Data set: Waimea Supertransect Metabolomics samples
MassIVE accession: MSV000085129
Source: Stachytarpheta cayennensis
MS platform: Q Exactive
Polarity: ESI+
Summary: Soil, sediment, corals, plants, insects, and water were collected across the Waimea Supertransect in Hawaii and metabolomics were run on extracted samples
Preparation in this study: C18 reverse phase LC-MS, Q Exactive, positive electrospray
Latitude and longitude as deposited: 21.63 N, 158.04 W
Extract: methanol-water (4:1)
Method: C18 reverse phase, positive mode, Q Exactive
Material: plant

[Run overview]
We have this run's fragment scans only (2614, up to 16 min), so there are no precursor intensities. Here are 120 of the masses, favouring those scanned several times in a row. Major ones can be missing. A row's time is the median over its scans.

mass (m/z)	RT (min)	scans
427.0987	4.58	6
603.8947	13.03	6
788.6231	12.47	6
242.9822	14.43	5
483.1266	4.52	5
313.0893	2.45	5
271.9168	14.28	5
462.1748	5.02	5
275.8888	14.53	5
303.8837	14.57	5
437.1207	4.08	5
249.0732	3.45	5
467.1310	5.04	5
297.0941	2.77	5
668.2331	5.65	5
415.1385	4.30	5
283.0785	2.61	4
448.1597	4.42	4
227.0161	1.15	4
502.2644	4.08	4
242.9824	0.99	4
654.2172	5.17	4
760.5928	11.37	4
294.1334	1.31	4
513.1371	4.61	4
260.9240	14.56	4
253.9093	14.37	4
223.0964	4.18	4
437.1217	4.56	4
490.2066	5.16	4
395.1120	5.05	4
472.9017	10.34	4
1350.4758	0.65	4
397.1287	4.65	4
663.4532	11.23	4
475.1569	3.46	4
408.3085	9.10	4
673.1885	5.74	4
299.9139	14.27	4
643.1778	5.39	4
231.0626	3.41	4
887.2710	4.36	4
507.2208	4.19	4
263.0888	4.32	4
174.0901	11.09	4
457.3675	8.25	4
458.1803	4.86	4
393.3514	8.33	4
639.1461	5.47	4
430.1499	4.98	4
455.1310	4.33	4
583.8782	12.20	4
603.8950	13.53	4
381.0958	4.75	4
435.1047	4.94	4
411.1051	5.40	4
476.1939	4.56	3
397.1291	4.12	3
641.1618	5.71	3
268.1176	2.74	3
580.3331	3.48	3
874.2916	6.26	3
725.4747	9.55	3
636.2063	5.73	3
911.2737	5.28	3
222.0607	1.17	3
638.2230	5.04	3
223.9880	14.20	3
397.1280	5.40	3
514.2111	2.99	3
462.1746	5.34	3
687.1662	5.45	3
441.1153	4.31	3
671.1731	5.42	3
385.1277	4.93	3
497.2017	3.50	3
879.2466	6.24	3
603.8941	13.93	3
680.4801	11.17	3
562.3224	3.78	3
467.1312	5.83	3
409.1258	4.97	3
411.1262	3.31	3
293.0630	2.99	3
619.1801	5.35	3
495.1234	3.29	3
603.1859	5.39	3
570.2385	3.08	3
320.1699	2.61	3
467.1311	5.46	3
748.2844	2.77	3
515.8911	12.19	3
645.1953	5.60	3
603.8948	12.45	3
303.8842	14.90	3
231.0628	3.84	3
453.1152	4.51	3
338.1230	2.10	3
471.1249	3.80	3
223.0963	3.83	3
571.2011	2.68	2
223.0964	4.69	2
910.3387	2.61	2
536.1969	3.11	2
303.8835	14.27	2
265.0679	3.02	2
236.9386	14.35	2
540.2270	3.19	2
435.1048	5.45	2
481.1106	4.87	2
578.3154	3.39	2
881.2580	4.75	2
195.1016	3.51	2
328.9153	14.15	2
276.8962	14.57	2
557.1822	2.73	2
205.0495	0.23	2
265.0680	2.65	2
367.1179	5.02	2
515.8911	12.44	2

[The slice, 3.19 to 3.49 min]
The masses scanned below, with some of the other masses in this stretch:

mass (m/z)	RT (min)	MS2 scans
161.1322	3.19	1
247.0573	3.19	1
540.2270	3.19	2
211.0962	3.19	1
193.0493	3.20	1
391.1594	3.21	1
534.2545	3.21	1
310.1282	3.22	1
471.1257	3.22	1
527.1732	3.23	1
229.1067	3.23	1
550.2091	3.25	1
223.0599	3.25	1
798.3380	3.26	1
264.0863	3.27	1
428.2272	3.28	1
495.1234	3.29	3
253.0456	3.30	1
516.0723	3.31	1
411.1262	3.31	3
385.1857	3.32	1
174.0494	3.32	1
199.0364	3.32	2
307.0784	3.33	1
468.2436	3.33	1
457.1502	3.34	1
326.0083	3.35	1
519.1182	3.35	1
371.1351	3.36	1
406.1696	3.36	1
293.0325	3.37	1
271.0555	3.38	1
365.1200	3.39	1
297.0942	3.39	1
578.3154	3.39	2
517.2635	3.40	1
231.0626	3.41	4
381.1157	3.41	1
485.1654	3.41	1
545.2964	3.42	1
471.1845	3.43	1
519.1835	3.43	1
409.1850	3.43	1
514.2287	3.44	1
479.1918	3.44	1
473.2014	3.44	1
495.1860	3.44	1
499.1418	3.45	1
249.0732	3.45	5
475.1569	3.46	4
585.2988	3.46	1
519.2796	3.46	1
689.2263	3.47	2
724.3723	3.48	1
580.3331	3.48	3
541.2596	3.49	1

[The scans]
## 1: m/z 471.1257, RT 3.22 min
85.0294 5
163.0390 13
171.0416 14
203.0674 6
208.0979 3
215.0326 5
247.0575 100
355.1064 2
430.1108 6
Likely formula C11H12O5 ([2M+Na]+, ion C22H24NaO10+). This ion alone may not settle the call. (p = 0.75).
Assigned peaks: 85.0294: C4H5O2+ | 163.0390: C9H7O3+ | 171.0416: C9H8NaO2+ | 203.0674: C10H12NaO3+ | 215.0326: C10H8NaO4+ | 247.0575: C11H12NaO5+

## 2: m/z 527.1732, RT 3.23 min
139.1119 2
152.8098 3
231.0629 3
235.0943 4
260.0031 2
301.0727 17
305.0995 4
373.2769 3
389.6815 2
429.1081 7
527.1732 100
Composition C22H32NaO13+; not identified further. This ion alone may not settle the call.

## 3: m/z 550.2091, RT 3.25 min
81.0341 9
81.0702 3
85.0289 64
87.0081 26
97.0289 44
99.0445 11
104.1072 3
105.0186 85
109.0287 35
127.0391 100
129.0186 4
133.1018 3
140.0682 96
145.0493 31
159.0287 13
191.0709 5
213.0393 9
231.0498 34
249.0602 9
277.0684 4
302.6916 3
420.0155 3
Ion formula probably C21H37NNaO14+. This ion alone may not settle the call. (p = 0.69).
Assigned peaks: 81.0341: C5H5O+ | 85.0289: C4H5O2+ | 87.0081: C3H3O3+ | 97.0289: C5H5O2+ | 99.0445: C5H7O2+ | 105.0186: C3H5O4+ | 109.0287: C6H5O2+ | 127.0391: C6H7O3+ | 129.0186: C5H5O4+ | 140.0682: C5H11NNaO2+ | 145.0493: C6H9O4+ | 159.0287: C6H7O5+ | 191.0709: C11H11O3+ | 213.0393: C9H9O6+ | 231.0498: C9H11O7+ | 249.0602: C9H13O8+

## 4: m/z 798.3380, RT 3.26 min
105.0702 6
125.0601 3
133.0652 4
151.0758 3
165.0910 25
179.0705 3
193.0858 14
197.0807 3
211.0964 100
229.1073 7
Ion formula probably C32H57NNaO20+. This ion alone may not settle the call. (p = 0.54).
Assigned peaks: 105.0702: C8H9+ | 133.0652: C9H9O+ | 165.0910: C10H13O2+ | 193.0858: C11H13O3+ | 211.0964: C11H15O4+ | 229.1073: C11H17O5+

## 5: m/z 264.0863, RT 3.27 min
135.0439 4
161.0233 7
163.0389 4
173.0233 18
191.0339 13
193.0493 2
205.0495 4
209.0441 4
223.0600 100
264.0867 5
Composition C13H14NO5+; not identified further. This ion alone may not settle the call. (p = 0.97).
Assigned peaks: 135.0439: C8H7O2+ | 161.0233: C9H5O3+ | 191.0339: C10H7O4+ (C3H7NO lost) | 223.0600: C11H11O5+ (C2H3N lost) | 264.0867: C13H14NO5+ (precursor)

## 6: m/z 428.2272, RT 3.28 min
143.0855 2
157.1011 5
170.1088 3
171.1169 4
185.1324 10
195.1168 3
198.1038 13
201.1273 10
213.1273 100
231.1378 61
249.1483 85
[M+NH4]+ of C21H30O8; a weak lead is Pteroside D, Cc1cc2c(c(C)c1CCOC1OC(CO)C(O)C(O)C1O)C(=O)C(C)(C)C2O or something close to it. (p = 0.50).
Structure candidates for C21H30O8 [M+NH4]+, most likely first: Pteroside D, Cc1cc2c(c(C)c1CCOC1OC(CO)C(O)C(O)C1O)C(=O)C(C)(C)C2O, p=31% | Pteroside A, Cc1cc2c(c(C)c1CCOC1OC(CO)C(O)C(O)C1O)C(=O)C(C)(CO)C2, p=24% | Cc1cc2c(c(CO)c1CCOC1OC(CO)C(O)C(O)C1O)C(=O)C(C)C2C, p=4% | something else, p=41%
Assigned peaks: 157.1011: C12H13+ | 185.1324: C14H17+ | 198.1038: C14H14O+• | 201.1273: C14H17O+ | 213.1273: C15H17O+ | 231.1378: C15H19O2+ | 249.1483: C15H21O3+

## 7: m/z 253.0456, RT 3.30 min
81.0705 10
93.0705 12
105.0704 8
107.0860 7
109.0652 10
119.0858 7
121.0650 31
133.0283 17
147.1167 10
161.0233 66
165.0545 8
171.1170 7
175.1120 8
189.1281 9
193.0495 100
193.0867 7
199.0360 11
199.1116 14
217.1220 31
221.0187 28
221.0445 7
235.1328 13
Formula candidates: C10H9N2O6+ 0.64. If right, neutral C10H8N2O6, [M+H]+. Under C10H9N2O6+: assigned product ions: 199.0360 C7H7N2O5+, 165.0545 C9H9O3+, 161.0233 C9H5O3+, 133.0283 C8H5O2+, 121.0650 C8H9O+, 109.0652 C7H9O+, 105.0704 C8H9+, 93.0705 C7H9+. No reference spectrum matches.

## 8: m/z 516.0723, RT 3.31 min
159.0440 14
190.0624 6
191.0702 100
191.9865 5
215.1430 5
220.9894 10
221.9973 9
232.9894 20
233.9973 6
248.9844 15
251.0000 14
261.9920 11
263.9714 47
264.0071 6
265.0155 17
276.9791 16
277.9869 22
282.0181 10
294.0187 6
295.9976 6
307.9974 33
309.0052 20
Reads as metal adduct ion. (p = 0.53)

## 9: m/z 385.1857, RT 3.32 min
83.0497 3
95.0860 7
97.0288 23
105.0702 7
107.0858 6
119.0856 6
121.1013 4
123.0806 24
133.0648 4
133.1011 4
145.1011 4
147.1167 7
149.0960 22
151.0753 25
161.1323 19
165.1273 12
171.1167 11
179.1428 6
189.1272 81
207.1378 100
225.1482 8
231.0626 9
Likely formula C19H28O8 ([M+H]+, ion C19H29O8+). (p = 0.75).
Assigned peaks: 95.0860: C7H11+ | 97.0288: C5H5O2+ | 105.0702: C8H9+ | 107.0858: C8H11+ | 119.0856: C9H11+ | 121.1013: C9H13+ | 123.0806: C8H11O+ | 133.1011: C10H13+ | 145.1011: C11H13+ | 147.1167: C11H15+ | 149.0960: C10H13O+ | 151.0753: C9H11O2+ | 161.1323: C12H17+ | 165.1273: C11H17O+ | 171.1167: C13H15+ | 179.1428: C12H19O+ | 189.1272: C13H17O+ | 207.1378: C13H19O2+ | 225.1482: C13H21O3+

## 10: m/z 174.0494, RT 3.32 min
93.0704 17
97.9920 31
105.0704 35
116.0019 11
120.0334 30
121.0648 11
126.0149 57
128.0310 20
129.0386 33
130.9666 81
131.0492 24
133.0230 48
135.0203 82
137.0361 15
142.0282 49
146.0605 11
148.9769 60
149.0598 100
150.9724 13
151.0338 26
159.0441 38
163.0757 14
Formula: undetermined. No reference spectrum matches.

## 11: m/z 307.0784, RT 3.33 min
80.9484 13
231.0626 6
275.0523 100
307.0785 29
Likely formula C13H16O7 ([M+Na]+, ion C13H16NaO7+). (p = 0.72).
Assigned peaks: 231.0626: C11H12NaO4+ (C2H4O3 lost) | 275.0523: C12H12NaO6+ (CH4O lost) | 307.0785: C13H16NaO7+ (precursor)

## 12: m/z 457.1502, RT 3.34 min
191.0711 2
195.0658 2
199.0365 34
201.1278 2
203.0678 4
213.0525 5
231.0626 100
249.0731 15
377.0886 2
Formula: undetermined. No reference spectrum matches.

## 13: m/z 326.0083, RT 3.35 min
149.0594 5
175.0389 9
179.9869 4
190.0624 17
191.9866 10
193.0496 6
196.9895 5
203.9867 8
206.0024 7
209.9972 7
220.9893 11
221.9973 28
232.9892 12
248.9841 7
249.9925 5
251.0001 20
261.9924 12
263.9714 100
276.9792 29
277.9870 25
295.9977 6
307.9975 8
Reads as metal adduct ion. (p = 0.72)

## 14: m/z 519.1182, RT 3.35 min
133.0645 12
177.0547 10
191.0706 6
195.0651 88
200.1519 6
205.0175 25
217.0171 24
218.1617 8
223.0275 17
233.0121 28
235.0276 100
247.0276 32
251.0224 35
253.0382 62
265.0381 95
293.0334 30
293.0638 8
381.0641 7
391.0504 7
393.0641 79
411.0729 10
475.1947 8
Formula candidates: C22H23N4O9S+ 0.09. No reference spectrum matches.

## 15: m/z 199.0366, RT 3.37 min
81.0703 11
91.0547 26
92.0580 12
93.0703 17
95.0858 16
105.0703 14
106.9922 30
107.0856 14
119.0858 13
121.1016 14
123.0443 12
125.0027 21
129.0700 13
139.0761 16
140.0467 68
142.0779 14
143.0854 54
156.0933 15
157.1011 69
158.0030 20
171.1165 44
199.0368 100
Ion formula probably C10H8NaO3+. May be an in-source fragment. Some main peaks are unassigned, so the spectrum may be mixed.

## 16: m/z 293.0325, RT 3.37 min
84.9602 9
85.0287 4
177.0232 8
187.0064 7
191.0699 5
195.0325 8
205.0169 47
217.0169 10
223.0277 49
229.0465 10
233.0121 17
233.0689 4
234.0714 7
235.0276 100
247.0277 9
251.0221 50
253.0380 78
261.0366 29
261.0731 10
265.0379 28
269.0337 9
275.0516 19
Precursor ion composition C10H13O8S+; no structure assigned.
Assigned peaks: 85.0287: C4H5O2+ | 187.0064: C7H7O4S+ | 195.0325: C6H11O5S+ (C4H2O3 lost) | 205.0169: C7H9O5S+ (C3H4O3 lost) | 217.0169: C8H9O5S+ (C2H4O3 lost) | 223.0277: C7H11O6S+ (C3H2O2 lost) | 233.0121: C8H9O6S+ (C2H4O2 lost) | 235.0276: C8H11O6S+ (C2H2O2 lost) | 247.0277: C9H11O6S+ (CH2O2 lost) | 251.0221: C8H11O7S+ (C2H2O lost) | 265.0379: C9H13O7S+ (CO lost)

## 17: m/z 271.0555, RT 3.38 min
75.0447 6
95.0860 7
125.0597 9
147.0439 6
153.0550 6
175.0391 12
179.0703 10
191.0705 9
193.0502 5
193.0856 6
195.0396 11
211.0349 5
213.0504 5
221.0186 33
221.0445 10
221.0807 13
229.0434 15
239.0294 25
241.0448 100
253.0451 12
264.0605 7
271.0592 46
Reads as metal adduct ion. (p = 0.52)

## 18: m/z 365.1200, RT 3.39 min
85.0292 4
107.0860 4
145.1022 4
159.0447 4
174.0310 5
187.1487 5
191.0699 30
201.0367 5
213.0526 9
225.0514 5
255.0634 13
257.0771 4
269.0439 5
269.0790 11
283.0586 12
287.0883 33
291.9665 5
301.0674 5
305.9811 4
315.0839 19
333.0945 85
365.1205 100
Ion formula probably C16H22NaO8+. (p = 0.63).
Assigned peaks: 85.0292: C4H5O2+ | 107.0860: C8H11+ | 145.1022: C11H13+ | 159.0447: C10H7O2+ | 191.0699: C11H11O3+ | 201.0367: C6H10NaO6+ | 213.0526: C11H10NaO3+ | 333.0945: C15H18NaO7+ (CH4O lost) | 365.1205: C16H22NaO8+ (precursor)

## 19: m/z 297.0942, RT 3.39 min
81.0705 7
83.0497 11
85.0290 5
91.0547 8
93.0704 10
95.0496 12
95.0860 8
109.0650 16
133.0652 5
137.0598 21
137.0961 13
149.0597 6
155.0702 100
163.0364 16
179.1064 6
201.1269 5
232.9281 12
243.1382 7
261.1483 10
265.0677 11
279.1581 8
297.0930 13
Ion formula probably C12H18NaO7+. (p = 0.57).
Assigned peaks: 81.0705: C6H9+ | 83.0497: C5H7O+ | 85.0290: C4H5O2+ | 91.0547: C7H7+ | 93.0704: C7H9+ | 95.0496: C6H7O+ | 95.0860: C7H11+ | 109.0650: C7H9O+ | 133.0652: C9H9O+ | 137.0598: C8H9O2+ | 137.0961: C9H13O+ | 149.0597: C9H9O2+ | 155.0702: C8H11O3+ | 163.0364: C7H8NaO3+ | 179.1064: C11H15O2+ | 297.0930: C12H18NaO7+ (precursor)

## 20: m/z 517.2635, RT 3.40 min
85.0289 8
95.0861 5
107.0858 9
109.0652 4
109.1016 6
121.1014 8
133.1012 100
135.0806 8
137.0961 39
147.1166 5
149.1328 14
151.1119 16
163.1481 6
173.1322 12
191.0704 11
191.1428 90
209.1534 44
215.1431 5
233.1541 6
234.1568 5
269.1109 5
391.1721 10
[M+H]+ of C25H40O11; a weak lead is Gusanlungionoside A, CC1=CC(=O)CC(C)(C)C1C=CC(C)OC1OC(CO)C(O)C(O)C1OC1OC(C)C(O)C(O)C1O or something close to it. (p = 0.51).
Structure candidates for C25H40O11 [M+H]+, most likely first: Gusanlungionoside A, CC1=CC(=O)CC(C)(C)C1C=CC(C)OC1OC(CO)C(O)C(O)C1OC1OC(C)C(O)C(O)C1O, p=6% | Eriojaposide B, CC1=CC(=O)CC(C)(C)C1C=CC(C)OC1OC(COC2OC(C)C(O)C(O)C2O)C(O)C(O)C1O, p=4% | something else, p=90%
Assigned peaks: 85.0289: C4H5O2+ | 95.0861: C7H11+ | 107.0858: C8H11+ | 109.0652: C7H9O+ | 109.1016: C8H13+ | 121.1014: C9H13+ | 133.1012: C10H13+ | 135.0806: C9H11O+ | 137.0961: C9H13O+ | 147.1166: C11H15+ | 149.1328: C11H17+ | 151.1119: C10H15O+ | 163.1481: C12H19+ | 173.1322: C13H17+ | 191.0704: C11H11O3+ | 191.1428: C13H19O+ | 209.1534: C13H21O2+ | 215.1431: C15H19O+ | 233.1541: C15H21O2+

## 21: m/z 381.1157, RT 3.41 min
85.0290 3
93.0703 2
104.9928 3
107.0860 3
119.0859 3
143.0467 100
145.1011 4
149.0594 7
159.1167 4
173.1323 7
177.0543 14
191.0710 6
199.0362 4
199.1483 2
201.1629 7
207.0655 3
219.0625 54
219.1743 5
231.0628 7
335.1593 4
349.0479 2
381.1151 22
Likely formula C16H22O9 ([M+Na]+, ion C16H22NaO9+). (p = 0.80).
Assigned peaks: 143.0467: C8H8NaO+ | 145.1011: C11H13+ | 149.0594: C9H9O2+ | 159.1167: C12H15+ | 173.1323: C13H17+ | 177.0543: C10H9O3+ | 191.0710: C11H11O3+ | 219.0625: C10H12NaO4+ | 231.0628: C11H12NaO4+ | 381.1151: C16H22NaO9+ (precursor)

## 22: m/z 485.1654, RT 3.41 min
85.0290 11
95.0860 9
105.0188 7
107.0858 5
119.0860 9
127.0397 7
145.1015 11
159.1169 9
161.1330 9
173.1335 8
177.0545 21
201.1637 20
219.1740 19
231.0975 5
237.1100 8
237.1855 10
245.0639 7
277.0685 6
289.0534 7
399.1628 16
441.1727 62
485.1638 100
Likely formula C22H30O13 ([M+H-H2O]+, ion C22H29O12+). This scan alone may not settle the call. (p = 0.78).
Assigned peaks: 85.0290: C4H5O2+ | 95.0860: C7H11+ | 105.0188: C3H5O4+ | 107.0858: C8H11+ | 119.0860: C9H11+ | 127.0397: C6H7O3+ | 145.1015: C11H13+ | 159.1169: C12H15+ | 161.1330: C12H17+ | 173.1335: C13H17+ | 177.0545: C10H9O3+ | 201.1637: C15H21+ | 219.1740: C15H23O+ | 237.1855: C15H25O2+ | 485.1638: C22H29O12+ (precursor)

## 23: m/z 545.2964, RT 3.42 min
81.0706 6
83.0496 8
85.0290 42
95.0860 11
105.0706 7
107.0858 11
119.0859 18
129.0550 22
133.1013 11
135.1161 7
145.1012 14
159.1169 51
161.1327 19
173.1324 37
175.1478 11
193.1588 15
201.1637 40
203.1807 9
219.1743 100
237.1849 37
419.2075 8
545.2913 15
Ion formula probably C27H45O11+. (p = 0.78).
Assigned peaks: 81.0706: C6H9+ | 83.0496: C5H7O+ | 85.0290: C4H5O2+ | 95.0860: C7H11+ | 105.0706: C8H9+ | 107.0858: C8H11+ | 119.0859: C9H11+ | 129.0550: C6H9O3+ | 133.1013: C10H13+ | 145.1012: C11H13+ | 159.1169: C12H15+ | 161.1327: C12H17+ | 173.1324: C13H17+ | 175.1478: C13H19+ | 193.1588: C13H21O+ | 201.1637: C15H21+ | 203.1807: C15H23+ | 219.1743: C15H23O+ | 237.1849: C15H25O2+ | 545.2913: C27H45O11+ (precursor)

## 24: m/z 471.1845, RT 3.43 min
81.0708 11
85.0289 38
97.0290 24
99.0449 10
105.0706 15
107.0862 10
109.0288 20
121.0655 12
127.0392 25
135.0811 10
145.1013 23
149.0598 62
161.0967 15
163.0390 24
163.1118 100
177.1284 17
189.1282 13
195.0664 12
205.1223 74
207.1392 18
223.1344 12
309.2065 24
Ion formula probably C20H32NaO11+. This ion alone may not settle the call. (p = 0.60).
Assigned peaks: 81.0708: C6H9+ | 85.0289: C4H5O2+ | 97.0290: C5H5O2+ | 99.0449: C5H7O2+ | 105.0706: C8H9+ | 107.0862: C8H11+ | 109.0288: C6H5O2+ | 121.0655: C8H9O+ | 127.0392: C6H7O3+ | 135.0811: C9H11O+ | 145.1013: C11H13+ | 149.0598: C9H9O2+ | 161.0967: C11H13O+ | 163.0390: C9H7O3+ | 163.1118: C11H15O+ | 177.1284: C12H17O+ | 189.1282: C13H17O+ | 195.0664: C10H11O4+ | 205.1223: C13H17O2+ | 207.1392: C13H19O2+ | 223.1344: C13H19O3+ | 309.2065: C18H29O4+

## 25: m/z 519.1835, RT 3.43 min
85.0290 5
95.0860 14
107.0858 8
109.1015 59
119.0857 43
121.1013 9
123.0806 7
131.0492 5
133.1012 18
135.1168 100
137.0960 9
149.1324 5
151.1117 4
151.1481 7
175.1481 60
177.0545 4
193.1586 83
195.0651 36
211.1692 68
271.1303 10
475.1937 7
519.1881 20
Likely formula C24H32O11 ([M+Na]+, ion C24H32NaO11+). This scan alone may not settle the call. (p = 0.89).
Assigned peaks: 85.0290: C4H5O2+ | 95.0860: C7H11+ | 107.0858: C8H11+ | 109.1015: C8H13+ | 119.0857: C9H11+ | 121.1013: C9H13+ | 123.0806: C8H11O+ | 131.0492: C9H7O+ | 133.1012: C10H13+ | 135.1168: C10H15+ | 137.0960: C9H13O+ | 149.1324: C11H17+ | 151.1117: C10H15O+ | 151.1481: C11H19+ | 175.1481: C13H19+ | 177.0545: C10H9O3+ | 193.1586: C13H21O+ | 195.0651: C10H11O4+ | 211.1692: C13H23O2+ | 271.1303: C15H20NaO3+ | 475.1937: C23H32NaO9+ (CO2 lost) | 519.1881: C24H32NaO11+ (precursor)

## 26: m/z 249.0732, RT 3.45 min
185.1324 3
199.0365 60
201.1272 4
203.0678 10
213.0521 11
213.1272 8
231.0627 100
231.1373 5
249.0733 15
Tentatively Genipin, COC(=O)C1=COC(O)C2C(CO)=CCC12 (C11H14O5, [M+Na]+). (p = 0.58).
Structure candidates for C11H14O5 [M+Na]+, most likely first: Genipin, COC(=O)C1=COC(O)C2C(CO)=CCC12, p=58% | COC(=O)C1=C2CCC(C)=C2C(O)OC1O, p=7% | something else, p=35%
Assigned peaks: 203.0678: C10H12NaO3+ (CH2O2 lost) | 231.0627: C11H12NaO4+ (H2O lost) | 249.0733: C11H14NaO5+ (precursor)

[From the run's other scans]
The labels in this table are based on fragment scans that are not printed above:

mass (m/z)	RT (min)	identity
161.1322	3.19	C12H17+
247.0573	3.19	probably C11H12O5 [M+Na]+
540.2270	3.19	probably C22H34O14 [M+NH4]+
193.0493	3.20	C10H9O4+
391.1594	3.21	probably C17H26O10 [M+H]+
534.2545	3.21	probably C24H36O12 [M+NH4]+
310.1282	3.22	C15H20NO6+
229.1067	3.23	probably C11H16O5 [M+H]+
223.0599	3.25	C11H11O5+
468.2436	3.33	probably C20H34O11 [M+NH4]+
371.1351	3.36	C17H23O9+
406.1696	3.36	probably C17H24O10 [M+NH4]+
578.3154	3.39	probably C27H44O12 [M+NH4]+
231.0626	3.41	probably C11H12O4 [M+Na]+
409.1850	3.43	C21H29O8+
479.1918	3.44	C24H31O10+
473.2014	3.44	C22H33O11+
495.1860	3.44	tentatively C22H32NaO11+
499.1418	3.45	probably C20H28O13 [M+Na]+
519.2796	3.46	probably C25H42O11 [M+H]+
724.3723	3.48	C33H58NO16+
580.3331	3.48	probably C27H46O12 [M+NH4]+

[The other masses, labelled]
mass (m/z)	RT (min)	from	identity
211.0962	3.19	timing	probably [M+H-H2O]+ of the molecule that gives 229.1067 (C11H16O5)
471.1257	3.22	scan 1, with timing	probably [2M+Na]+ of the molecule that gives 247.0573 (C11H12O5)
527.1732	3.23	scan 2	probably C22H32NaO13+
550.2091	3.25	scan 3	tentatively C21H37NNaO14+
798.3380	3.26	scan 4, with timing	tentatively C32H57NNaO20+, though it may just be [2M+NH4]+ of the molecule that gives 391.1594 (C17H26O10)
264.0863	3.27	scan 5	probably C13H14NO5+
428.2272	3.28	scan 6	tentatively Pteroside D or an isomer, C21H30O8 [M+NH4]+
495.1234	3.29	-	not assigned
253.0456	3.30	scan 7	not assigned
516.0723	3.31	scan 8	probably a metal adduct ion
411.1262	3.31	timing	probably [M+Na]+ of the molecule that gives 406.1696 (C17H24O10)
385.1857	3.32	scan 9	probably C19H28O8 [M+H]+
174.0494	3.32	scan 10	not assigned
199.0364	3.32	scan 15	tentatively C10H8NaO3+ (the spectrum may be mixed)
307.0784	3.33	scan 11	probably C13H16O7 [M+Na]+
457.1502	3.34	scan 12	not assigned
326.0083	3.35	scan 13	probably a metal adduct ion
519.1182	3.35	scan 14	not assigned
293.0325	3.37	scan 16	C10H13O8S+
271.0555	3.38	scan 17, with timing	probably [M+2Na-H]+ of the molecule that gives 249.0732 (tentatively Genipin)
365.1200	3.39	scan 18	tentatively C16H22NaO8+
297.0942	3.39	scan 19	tentatively C12H18NaO7+
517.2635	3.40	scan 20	tentatively Gusanlungionoside A or an isomer, C25H40O11 [M+H]+
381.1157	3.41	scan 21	probably C16H22O9 [M+Na]+
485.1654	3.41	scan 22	probably C22H30O13 [M+H-H2O]+
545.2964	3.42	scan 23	tentatively C27H45O11+
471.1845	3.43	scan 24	tentatively C20H32NaO11+
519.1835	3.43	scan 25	probably C24H32O11 [M+Na]+
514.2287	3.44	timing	probably [M+NH4]+ of the molecule that gives 519.1835 (C24H32O11)
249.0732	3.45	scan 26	tentatively Genipin, C11H14O5 [M+Na]+
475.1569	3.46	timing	probably [2M+Na]+ of the molecule that gives 249.0732 (tentatively Genipin)
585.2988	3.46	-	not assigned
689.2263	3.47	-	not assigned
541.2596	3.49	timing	probably [M+Na]+ of the molecule that gives 519.2796 (C25H42O11)

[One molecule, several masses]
- At 3.19 min, 2 masses probably come from one molecule, C11H12O5: 247.0573 [M+Na]+ and 471.1257 [2M+Na]+.
- At 3.23 min, 2 masses probably come from one molecule, C11H16O5: 229.1067 [M+H]+ and 211.0962 [M+H-H2O]+.
- At 3.36 min, 2 masses probably come from one molecule, C17H24O10: 406.1696 [M+NH4]+ and 411.1262 [M+Na]+.
- At 3.43 min, 2 masses probably come from one molecule, C24H32O11: 519.1835 [M+Na]+ and 514.2287 [M+NH4]+.
- At 3.45 min, 3 masses probably come from one molecule, tentatively Genipin (C11H14O5): 249.0732 [M+Na]+, 271.0555 [M+2Na-H]+ and 475.1569 [2M+Na]+.
- At 3.46 min, 2 masses probably come from one molecule, C25H42O11: 519.2796 [M+H]+ and 541.2596 [M+Na]+.